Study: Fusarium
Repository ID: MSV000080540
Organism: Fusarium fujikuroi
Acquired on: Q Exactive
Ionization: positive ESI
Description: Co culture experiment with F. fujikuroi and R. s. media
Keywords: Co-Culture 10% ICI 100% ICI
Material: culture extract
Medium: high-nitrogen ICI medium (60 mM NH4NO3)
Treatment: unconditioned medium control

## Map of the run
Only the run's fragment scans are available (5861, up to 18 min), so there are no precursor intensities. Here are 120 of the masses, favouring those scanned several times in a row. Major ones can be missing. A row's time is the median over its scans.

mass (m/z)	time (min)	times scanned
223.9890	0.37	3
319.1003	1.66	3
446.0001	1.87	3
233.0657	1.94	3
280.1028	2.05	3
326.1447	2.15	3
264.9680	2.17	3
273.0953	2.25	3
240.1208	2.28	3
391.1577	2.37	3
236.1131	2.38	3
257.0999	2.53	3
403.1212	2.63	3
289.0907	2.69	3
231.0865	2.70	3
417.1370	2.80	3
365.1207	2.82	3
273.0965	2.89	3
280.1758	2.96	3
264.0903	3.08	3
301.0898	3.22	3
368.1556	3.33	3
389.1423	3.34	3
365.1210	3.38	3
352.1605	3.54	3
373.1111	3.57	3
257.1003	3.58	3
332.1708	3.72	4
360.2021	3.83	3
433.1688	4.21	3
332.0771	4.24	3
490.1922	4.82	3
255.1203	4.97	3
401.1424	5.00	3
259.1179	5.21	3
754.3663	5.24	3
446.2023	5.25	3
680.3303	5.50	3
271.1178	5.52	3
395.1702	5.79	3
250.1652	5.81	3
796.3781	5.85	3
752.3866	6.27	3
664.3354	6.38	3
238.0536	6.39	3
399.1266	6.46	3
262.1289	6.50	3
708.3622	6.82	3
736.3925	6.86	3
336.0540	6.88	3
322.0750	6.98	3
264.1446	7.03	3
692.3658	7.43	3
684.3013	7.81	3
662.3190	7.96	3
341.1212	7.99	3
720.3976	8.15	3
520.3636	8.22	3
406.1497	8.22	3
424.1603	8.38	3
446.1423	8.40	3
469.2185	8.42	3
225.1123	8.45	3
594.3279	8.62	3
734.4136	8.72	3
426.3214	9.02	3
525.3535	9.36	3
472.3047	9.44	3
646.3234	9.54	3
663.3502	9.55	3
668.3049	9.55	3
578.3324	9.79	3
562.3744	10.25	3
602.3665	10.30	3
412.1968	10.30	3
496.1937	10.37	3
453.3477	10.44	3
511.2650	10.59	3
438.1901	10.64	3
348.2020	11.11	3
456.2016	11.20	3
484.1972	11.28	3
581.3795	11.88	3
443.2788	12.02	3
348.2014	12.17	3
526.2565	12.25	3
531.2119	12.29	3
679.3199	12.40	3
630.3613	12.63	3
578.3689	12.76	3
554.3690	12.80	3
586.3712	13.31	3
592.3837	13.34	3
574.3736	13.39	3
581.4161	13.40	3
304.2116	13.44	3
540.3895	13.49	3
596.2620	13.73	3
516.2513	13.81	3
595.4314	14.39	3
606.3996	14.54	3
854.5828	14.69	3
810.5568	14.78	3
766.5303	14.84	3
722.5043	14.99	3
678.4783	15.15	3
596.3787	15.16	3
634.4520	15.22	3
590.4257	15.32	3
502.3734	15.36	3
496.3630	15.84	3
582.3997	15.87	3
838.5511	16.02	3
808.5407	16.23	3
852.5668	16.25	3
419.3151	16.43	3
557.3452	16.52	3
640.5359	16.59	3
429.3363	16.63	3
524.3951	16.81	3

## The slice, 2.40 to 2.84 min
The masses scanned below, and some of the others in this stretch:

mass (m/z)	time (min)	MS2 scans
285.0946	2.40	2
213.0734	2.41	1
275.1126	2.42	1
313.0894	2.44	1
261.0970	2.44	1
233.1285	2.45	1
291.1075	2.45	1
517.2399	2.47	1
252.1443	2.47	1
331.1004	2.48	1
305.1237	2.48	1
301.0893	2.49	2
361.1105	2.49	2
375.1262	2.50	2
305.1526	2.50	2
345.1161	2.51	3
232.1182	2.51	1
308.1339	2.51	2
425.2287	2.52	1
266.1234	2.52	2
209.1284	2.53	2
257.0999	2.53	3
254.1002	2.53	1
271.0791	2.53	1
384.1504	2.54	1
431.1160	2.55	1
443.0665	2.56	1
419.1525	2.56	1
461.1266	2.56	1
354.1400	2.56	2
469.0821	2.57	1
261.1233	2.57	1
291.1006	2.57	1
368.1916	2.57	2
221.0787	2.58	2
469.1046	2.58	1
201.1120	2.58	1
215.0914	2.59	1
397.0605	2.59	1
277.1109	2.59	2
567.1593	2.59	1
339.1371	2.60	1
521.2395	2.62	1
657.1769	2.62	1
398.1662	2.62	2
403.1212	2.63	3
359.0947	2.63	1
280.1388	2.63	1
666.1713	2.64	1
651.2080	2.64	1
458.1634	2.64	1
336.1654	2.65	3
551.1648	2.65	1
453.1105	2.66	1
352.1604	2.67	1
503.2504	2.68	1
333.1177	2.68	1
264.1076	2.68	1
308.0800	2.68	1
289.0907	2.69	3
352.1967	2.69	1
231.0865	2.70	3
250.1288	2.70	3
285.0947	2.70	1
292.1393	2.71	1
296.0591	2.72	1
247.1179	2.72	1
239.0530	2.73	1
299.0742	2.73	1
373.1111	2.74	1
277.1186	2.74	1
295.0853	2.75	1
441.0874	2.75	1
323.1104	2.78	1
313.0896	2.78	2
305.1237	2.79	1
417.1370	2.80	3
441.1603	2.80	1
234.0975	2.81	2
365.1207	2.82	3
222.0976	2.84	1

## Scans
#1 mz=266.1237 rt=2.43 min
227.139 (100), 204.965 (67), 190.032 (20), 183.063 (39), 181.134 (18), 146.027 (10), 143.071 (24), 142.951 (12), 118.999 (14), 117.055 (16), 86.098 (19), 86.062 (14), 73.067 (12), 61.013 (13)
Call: Losses from the precursor: C6H12O6 to 86.062. Low-mass fragments fit 117.055 C5H9O3+.

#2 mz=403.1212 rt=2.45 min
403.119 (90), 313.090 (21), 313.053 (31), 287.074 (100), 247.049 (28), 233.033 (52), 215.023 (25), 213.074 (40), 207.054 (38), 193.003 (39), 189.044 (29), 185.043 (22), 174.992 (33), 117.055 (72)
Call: Low-mass fragments fit 117.055 C5H9O3+.

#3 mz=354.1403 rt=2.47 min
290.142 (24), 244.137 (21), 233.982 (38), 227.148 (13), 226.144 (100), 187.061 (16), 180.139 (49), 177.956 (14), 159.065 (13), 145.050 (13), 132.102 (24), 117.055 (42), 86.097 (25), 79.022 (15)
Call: Tentative composition C13H24NO10+. This scan alone may not settle the call.
Fragment ions:
  117.055: C5H9O3+
  145.050: C6H9O4+
  159.065: C7H11O4+
  180.139: C11H18NO+
  187.061: C8H11O5+

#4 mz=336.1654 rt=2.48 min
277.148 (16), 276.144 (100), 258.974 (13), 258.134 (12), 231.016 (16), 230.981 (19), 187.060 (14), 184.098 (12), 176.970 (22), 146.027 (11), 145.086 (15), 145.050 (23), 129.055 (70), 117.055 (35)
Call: Tentative composition C14H26NO8+.
Fragment ions:
  117.055: C5H9O3+
  129.055: C6H9O3+
  145.050: C6H9O4+
  145.086: C7H13O3+
  184.098: C9H14NO3+
  187.060: C8H11O5+
  258.134: C12H20NO5+
  276.144: C12H22NO6+

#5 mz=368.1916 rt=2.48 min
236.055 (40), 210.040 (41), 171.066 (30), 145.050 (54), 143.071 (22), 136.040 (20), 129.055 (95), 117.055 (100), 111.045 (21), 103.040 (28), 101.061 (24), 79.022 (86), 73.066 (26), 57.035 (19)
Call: Low-mass fragments fit 129.055 C6H9O3+, 117.055 C5H9O3+, 111.045 C6H7O2+, 103.040 C4H7O3+, 101.061 C5H9O2+.

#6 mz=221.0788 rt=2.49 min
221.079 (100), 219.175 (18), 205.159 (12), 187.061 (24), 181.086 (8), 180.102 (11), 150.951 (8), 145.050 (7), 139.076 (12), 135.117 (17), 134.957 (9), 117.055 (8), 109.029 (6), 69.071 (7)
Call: Low-mass fragments fit 117.055 C5H9O3+, 109.029 C6H5O2+.

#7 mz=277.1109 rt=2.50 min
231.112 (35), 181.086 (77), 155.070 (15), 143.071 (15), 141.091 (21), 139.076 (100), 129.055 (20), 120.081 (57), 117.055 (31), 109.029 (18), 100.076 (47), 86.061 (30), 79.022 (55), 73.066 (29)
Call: Low-mass fragments fit 141.091 C8H13O2+, 129.055 C6H9O3+, 120.081 C8H10N+, 117.055 C5H9O3+, 86.061 C4H8NO+.

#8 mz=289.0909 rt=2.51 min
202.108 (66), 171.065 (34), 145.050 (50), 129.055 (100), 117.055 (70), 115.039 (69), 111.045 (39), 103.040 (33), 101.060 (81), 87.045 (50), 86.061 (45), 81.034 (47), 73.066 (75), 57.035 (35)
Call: The ion at 145.050 would be the monomer if this is a proton-bound dimer. Low-mass fragments fit 129.055 C6H9O3+, 117.055 C5H9O3+, 115.039 C5H7O3+, 111.045 C6H7O2+, 103.040 C4H7O3+, 101.060 C5H9O2+, 87.045 C4H7O2+, 86.061 C4H8NO+, 81.034 C5H5O+, 73.066 C4H9O+.

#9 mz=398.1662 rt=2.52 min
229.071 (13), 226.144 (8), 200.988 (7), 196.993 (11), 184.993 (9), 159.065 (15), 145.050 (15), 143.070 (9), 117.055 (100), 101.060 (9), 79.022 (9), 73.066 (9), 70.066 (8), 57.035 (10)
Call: Tentative composition C15H28NO11+. This scan alone may not settle the call.
Fragment ions:
  57.035: C3H5O+
  73.066: C4H9O+
  101.060: C5H9O2+
  117.055: C5H9O3+
  145.050: C6H9O4+
  159.065: C7H11O4+
  226.144: C12H20NO3+

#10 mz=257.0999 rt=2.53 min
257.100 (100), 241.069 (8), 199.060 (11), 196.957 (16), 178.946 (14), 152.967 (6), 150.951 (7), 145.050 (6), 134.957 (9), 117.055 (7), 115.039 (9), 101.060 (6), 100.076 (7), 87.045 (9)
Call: Low-mass fragments fit 117.055 C5H9O3+, 115.039 C5H7O3+, 101.060 C5H9O2+, 100.076 C5H10NO+, 87.045 C4H7O2+.

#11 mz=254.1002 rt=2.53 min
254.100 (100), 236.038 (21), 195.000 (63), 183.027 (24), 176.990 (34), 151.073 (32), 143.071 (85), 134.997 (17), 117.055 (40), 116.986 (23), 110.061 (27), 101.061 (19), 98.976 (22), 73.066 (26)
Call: Ion formula C10H17NNaO5+; adduct and structure open. This ion alone may not settle the call.
Fragment ions:
  73.066: C4H9O+
  101.061: C5H9O2+
  110.061: C6H8NO+
  117.055: C5H9O3+
  151.073: C7H12NaO2+
  183.027: C6H8NaO5+
  254.100: C10H17NNaO5+ (precursor)

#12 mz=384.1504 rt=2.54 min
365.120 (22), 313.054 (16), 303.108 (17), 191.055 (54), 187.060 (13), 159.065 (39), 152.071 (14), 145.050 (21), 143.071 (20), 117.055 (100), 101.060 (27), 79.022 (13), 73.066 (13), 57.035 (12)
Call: C14H26NO11+; most likely C14H22O11 as [M+NH4]+. No structure assigned.
Fragment ions:
  57.035: C3H5O+
  73.066: C4H9O+
  101.060: C5H9O2+
  117.055: C5H9O3+
  145.050: C6H9O4+
  152.071: C8H10NO2+
  159.065: C7H11O4+
  187.060: C8H11O5+
  191.055: C7H11O6+
  303.108: C13H19O8+

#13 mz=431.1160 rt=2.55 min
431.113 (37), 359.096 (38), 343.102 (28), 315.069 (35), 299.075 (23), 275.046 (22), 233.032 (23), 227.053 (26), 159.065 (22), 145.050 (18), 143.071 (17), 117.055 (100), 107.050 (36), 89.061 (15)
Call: Losses from the precursor: C5H8O4 to 299.075. Low-mass fragments fit 117.055 C5H9O3+, 107.050 C7H7O+, 89.061 C4H9O2+.

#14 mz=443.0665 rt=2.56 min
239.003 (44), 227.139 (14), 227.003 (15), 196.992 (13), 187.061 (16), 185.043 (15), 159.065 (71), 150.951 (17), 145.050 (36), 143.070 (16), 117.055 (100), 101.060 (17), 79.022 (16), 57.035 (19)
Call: Low-mass fragments fit 117.055 C5H9O3+, 101.060 C5H9O2+.

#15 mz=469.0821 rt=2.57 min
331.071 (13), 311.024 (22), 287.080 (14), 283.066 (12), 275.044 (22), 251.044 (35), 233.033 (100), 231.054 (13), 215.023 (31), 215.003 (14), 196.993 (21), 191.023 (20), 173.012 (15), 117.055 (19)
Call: Low-mass fragments fit 117.055 C5H9O3+.

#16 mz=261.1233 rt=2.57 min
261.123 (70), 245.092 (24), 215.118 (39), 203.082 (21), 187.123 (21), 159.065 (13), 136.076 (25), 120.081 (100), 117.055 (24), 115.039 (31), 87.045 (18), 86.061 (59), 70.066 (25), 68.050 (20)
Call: Tentative composition C14H17N2O3+.
Fragment ions:
  68.050: C4H6N+
  70.066: C4H8N+
  86.061: C4H8NO+
  87.045: C4H7O2+
  115.039: C5H7O3+
  117.055: C5H9O3+
  120.081: C8H10N+
  136.076: C8H10NO+
  187.123: C12H15N2+
  203.082: C11H11N2O2+
  215.118: C13H15N2O+
  245.092: C13H13N2O3+
  261.123: C14H17N2O3+ (precursor)

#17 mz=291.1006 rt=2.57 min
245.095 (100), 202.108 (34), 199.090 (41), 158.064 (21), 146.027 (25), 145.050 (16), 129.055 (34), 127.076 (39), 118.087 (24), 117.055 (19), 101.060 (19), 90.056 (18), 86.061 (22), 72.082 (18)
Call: C11H19N2O5S+; most likely C11H18N2O5S as [M+H]+. No structure assigned. Likely class: Carboxylic acids and derivatives.
Candidates for C11H18N2O5S [M+H]+, with the chance of each:
  CC(C)C(NC(=O)C1CSCC(C(=O)O)N1)C(=O)O (in silico), p=10%
  none of these, p=90%
Fragment ions:
  72.082: C4H10N+
  86.061: C4H8NO+
  90.056: C3H8NO2+
  101.060: C5H9O2+
  117.055: C5H9O3+
  118.087: C5H12NO2+
  127.076: C7H11O2+
  129.055: C6H9O3+
  145.050: C6H9O4+
  146.027: C5H8NO2S+
  158.064: C7H12NOS+
  199.090: C9H15N2OS+
  202.108: C9H16NO4+
  245.095: C10H17N2O3S+

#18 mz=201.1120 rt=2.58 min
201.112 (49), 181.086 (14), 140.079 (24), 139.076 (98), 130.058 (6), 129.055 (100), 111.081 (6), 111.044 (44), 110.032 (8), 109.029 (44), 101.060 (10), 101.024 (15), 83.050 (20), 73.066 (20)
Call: Ion formula C10H17O4+; adduct and structure open.
Candidates for C10H16O4 [M+H]+, with the chance of each:
  1,6-dioxacyclododecane-7,12-dione, O=C1CCCCC(=O)OCCCCO1, p=10%
  none of these, p=90%
Fragment ions:
  73.066: C4H9O+
  83.050: C5H7O+
  101.024: C4H5O3+
  101.060: C5H9O2+
  109.029: C6H5O2+
  111.044: C6H7O2+
  111.081: C7H11O+
  129.055: C6H9O3+
  139.076: C8H11O2+
  201.112: C10H17O4+ (precursor)

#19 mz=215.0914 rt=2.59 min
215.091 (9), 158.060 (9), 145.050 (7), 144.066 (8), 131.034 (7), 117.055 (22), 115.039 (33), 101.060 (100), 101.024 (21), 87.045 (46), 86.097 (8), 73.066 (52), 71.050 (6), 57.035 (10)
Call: Ion formula C10H15O5+; adduct and structure open. This ion alone may not settle the call.
Fragment ions:
  57.035: C3H5O+
  71.050: C4H7O+
  73.066: C4H9O+
  87.045: C4H7O2+
  101.024: C4H5O3+
  101.060: C5H9O2+
  115.039: C5H7O3+
  117.055: C5H9O3+
  131.034: C5H7O4+
  145.050: C6H9O4+
  215.091: C10H15O5+ (precursor)

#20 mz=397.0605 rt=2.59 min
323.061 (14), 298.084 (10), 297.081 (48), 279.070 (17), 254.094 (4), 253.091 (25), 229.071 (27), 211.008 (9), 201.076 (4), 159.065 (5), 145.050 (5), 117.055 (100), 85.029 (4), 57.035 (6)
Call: Ion C13H17O14+; neutral C13H16O14, RDBE 6; structure open.
Fragment ions:
  57.035: C3H5O+
  85.029: C4H5O2+
  117.055: C5H9O3+
  145.050: C6H9O4+
  159.065: C7H11O4+
  201.076: C9H13O5+
  211.008: C5H7O9+
  229.071: C10H13O6+
  279.070: C10H15O9+
  297.081: C10H17O10+
  323.061: C11H15O11+

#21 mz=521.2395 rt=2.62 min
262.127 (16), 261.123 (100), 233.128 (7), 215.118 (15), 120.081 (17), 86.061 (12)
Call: Ion formula C28H33N4O6+; adduct and structure open. Likely class: Carboxylic acids and derivatives.
Fragment ions:
  86.061: C4H8NO+
  120.081: C8H10N+
  215.118: C13H15N2O+
  233.128: C13H17N2O2+
  261.123: C14H17N2O3+

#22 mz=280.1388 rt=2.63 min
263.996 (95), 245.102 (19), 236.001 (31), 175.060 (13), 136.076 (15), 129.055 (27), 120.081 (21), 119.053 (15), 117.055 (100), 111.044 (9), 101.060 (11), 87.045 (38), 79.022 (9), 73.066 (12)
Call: Ion formula C11H22NO7+; adduct and structure open.
Fragment ions:
  73.066: C4H9O+
  87.045: C4H7O2+
  101.060: C5H9O2+
  111.044: C6H7O2+
  117.055: C5H9O3+
  129.055: C6H9O3+
  175.060: C7H11O5+
  245.102: C11H17O6+

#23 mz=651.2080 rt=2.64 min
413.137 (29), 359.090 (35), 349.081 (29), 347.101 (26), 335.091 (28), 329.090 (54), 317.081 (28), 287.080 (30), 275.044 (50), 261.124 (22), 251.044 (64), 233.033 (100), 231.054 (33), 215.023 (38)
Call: No annotation.

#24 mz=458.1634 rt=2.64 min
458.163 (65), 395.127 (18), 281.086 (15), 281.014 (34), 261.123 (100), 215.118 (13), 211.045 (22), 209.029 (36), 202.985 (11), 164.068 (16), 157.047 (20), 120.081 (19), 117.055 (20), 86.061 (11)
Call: Low-mass fragments fit 120.081 C8H10N+, 117.055 C5H9O3+, 86.061 C4H8NO+.

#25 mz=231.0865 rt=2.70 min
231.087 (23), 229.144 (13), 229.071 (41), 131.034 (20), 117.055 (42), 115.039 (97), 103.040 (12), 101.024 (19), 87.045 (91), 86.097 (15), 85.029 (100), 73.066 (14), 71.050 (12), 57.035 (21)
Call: Losses from the precursor: C6H10O4 to 85.029. Low-mass fragments fit 117.055 C5H9O3+, 115.039 C5H7O3+, 103.040 C4H7O3+, 101.024 C4H5O3+, 87.045 C4H7O2+, 85.029 C4H5O2+, 73.066 C4H9O+.

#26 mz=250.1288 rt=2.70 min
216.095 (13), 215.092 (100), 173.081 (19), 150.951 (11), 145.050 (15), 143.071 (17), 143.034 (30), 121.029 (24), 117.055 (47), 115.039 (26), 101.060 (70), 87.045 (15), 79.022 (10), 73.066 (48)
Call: C10H20NO6+; most likely C10H16O6 as [M+NH4]+. No structure assigned.
Fragment ions:
  73.066: C4H9O+
  87.045: C4H7O2+
  101.060: C5H9O2+
  115.039: C5H7O3+
  117.055: C5H9O3+
  121.029: C7H5O2+
  145.050: C6H9O4+
  173.081: C8H13O4+
  215.092: C10H15O5+

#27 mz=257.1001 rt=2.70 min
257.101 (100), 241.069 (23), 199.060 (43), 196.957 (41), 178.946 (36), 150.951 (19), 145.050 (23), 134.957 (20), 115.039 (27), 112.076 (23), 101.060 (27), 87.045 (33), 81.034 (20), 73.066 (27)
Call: Low-mass fragments fit 115.039 C5H7O3+, 112.076 C6H10NO+, 101.060 C5H9O2+, 87.045 C4H7O2+, 81.034 C5H5O+, 73.066 C4H9O+.

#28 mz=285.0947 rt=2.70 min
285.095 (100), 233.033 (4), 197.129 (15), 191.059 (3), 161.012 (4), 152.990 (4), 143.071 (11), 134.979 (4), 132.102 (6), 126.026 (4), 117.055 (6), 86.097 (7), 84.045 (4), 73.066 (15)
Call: Low-mass fragments fit 132.102 C6H14NO2+, 117.055 C5H9O3+, 84.045 C4H6NO+, 73.066 C4H9O+.

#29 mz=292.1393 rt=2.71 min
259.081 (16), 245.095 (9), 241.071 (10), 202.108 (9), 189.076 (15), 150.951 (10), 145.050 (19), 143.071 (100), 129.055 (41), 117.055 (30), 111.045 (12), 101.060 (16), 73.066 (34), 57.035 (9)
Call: Low-mass fragments fit 129.055 C6H9O3+, 117.055 C5H9O3+, 111.045 C6H7O2+, 101.060 C5H9O2+.

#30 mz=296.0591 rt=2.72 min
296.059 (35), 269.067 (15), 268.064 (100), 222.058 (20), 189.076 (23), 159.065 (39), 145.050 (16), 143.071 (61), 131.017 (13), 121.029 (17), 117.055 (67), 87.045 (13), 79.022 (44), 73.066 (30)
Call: Ranked ion formulas (unconfirmed): C13H14NO5S+ 0.40. Losses from the precursor: C2H2O3 to 222.058. Low-mass fragments fit 117.055 C5H9O3+, 87.045 C4H7O2+.

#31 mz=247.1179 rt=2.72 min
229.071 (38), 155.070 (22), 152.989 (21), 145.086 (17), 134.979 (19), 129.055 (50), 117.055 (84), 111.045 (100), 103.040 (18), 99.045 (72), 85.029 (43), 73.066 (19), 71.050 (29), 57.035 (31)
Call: Low-mass fragments fit 145.086 C7H13O3+, 129.055 C6H9O3+, 117.055 C5H9O3+, 111.045 C6H7O2+, 103.040 C4H7O3+, 99.045 C5H7O2+, 85.029 C4H5O2+.

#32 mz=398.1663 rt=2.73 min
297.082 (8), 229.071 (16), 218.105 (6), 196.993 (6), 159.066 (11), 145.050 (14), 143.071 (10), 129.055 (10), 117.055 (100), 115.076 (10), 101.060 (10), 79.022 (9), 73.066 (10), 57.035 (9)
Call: Tentative composition C15H28NO11+. This scan alone may not settle the call.
Fragment ions:
  73.066: C4H9O+
  101.060: C5H9O2+
  115.076: C6H11O2+
  117.055: C5H9O3+
  129.055: C6H9O3+
  145.050: C6H9O4+
  159.066: C7H11O4+
  297.082: C10H17O10+

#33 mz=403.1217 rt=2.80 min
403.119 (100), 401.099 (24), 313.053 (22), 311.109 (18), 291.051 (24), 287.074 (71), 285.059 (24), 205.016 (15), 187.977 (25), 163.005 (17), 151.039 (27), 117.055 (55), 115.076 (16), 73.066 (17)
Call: Low-mass fragments fit 117.055 C5H9O3+, 115.076 C6H11O2+, 73.066 C4H9O+.

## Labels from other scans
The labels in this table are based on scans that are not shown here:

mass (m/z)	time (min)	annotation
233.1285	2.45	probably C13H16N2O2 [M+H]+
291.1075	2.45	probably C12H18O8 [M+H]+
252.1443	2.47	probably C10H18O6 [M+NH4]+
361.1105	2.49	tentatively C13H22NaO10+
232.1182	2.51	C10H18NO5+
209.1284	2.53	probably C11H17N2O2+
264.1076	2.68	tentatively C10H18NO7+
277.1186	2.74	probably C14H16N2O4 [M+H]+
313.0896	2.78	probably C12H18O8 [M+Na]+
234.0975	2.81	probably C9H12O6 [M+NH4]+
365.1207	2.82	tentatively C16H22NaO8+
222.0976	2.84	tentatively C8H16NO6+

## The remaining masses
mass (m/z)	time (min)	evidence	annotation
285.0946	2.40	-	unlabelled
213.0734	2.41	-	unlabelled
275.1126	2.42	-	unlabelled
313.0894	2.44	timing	probably [M+Na]+ of the molecule that gives 291.1075 (C12H18O8)
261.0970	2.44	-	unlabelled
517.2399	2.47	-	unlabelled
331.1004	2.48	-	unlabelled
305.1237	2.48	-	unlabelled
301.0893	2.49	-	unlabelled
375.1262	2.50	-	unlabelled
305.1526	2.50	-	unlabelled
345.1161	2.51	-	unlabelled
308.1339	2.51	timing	probably [M+NH4]+ of the molecule that gives 291.1075 (C12H18O8)
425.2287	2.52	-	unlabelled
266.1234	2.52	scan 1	unlabelled
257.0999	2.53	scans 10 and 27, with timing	probably [M+Na]+ of the molecule that gives 252.1443 (C10H18O6)
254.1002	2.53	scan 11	probably C10H17NNaO5+
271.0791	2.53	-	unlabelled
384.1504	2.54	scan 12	probably C14H22O11 [M+NH4]+
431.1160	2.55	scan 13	unlabelled
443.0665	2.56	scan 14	unlabelled
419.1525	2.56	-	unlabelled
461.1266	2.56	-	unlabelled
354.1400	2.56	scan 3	tentatively C13H24NO10+
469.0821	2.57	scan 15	unlabelled
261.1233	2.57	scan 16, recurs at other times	tentatively C14H17N2O3+ (perhaps background, or a peak's tail)
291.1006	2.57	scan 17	probably C11H18N2O5S [M+H]+
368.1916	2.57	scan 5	unlabelled
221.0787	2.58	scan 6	unlabelled
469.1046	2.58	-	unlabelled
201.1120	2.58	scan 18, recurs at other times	C10H17O4+ (perhaps background, or a peak's tail)
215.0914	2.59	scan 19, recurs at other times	probably C10H15O5+ (perhaps background, or a peak's tail)
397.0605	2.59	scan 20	C13H17O14+
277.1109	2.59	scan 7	unlabelled
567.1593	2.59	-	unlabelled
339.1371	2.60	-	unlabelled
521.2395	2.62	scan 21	C28H33N4O6+
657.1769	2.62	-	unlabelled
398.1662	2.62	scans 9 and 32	tentatively C15H28NO11+
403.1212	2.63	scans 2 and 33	unlabelled
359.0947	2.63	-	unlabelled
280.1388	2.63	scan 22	C11H22NO7+
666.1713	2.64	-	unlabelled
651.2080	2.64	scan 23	unlabelled
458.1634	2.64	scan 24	unlabelled
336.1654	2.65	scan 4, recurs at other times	tentatively C14H26NO8+ (perhaps background, or a peak's tail)
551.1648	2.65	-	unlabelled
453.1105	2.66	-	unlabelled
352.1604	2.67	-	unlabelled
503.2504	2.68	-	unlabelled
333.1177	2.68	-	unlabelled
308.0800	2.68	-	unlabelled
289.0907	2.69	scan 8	unlabelled
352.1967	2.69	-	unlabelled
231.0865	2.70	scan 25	unlabelled
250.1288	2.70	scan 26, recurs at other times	probably C10H16O6 [M+NH4]+ (perhaps background, or a peak's tail)
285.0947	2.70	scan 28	unlabelled
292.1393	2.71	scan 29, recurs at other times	unlabelled (perhaps background, or a peak's tail)
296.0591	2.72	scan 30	unlabelled
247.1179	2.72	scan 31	unlabelled
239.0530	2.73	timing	probably [M+Na]+ of the molecule that gives 234.0975 (C9H12O6)
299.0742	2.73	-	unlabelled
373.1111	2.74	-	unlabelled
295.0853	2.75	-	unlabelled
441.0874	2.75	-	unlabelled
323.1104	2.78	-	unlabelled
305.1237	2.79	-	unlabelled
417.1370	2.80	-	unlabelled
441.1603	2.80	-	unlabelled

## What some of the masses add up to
- At 2.45 min, 3 masses probably come from one molecule, C12H18O8: 291.1075 [M+H]+, 313.0894 [M+Na]+ and 308.1339 [M+NH4]+.
- At 2.47 min, 2 masses probably come from one molecule, C10H18O6: 252.1443 [M+NH4]+ and 257.0999 [M+Na]+.
- At 2.81 min, 2 masses probably come from one molecule, C9H12O6: 234.0975 [M+NH4]+ and 239.0530 [M+Na]+.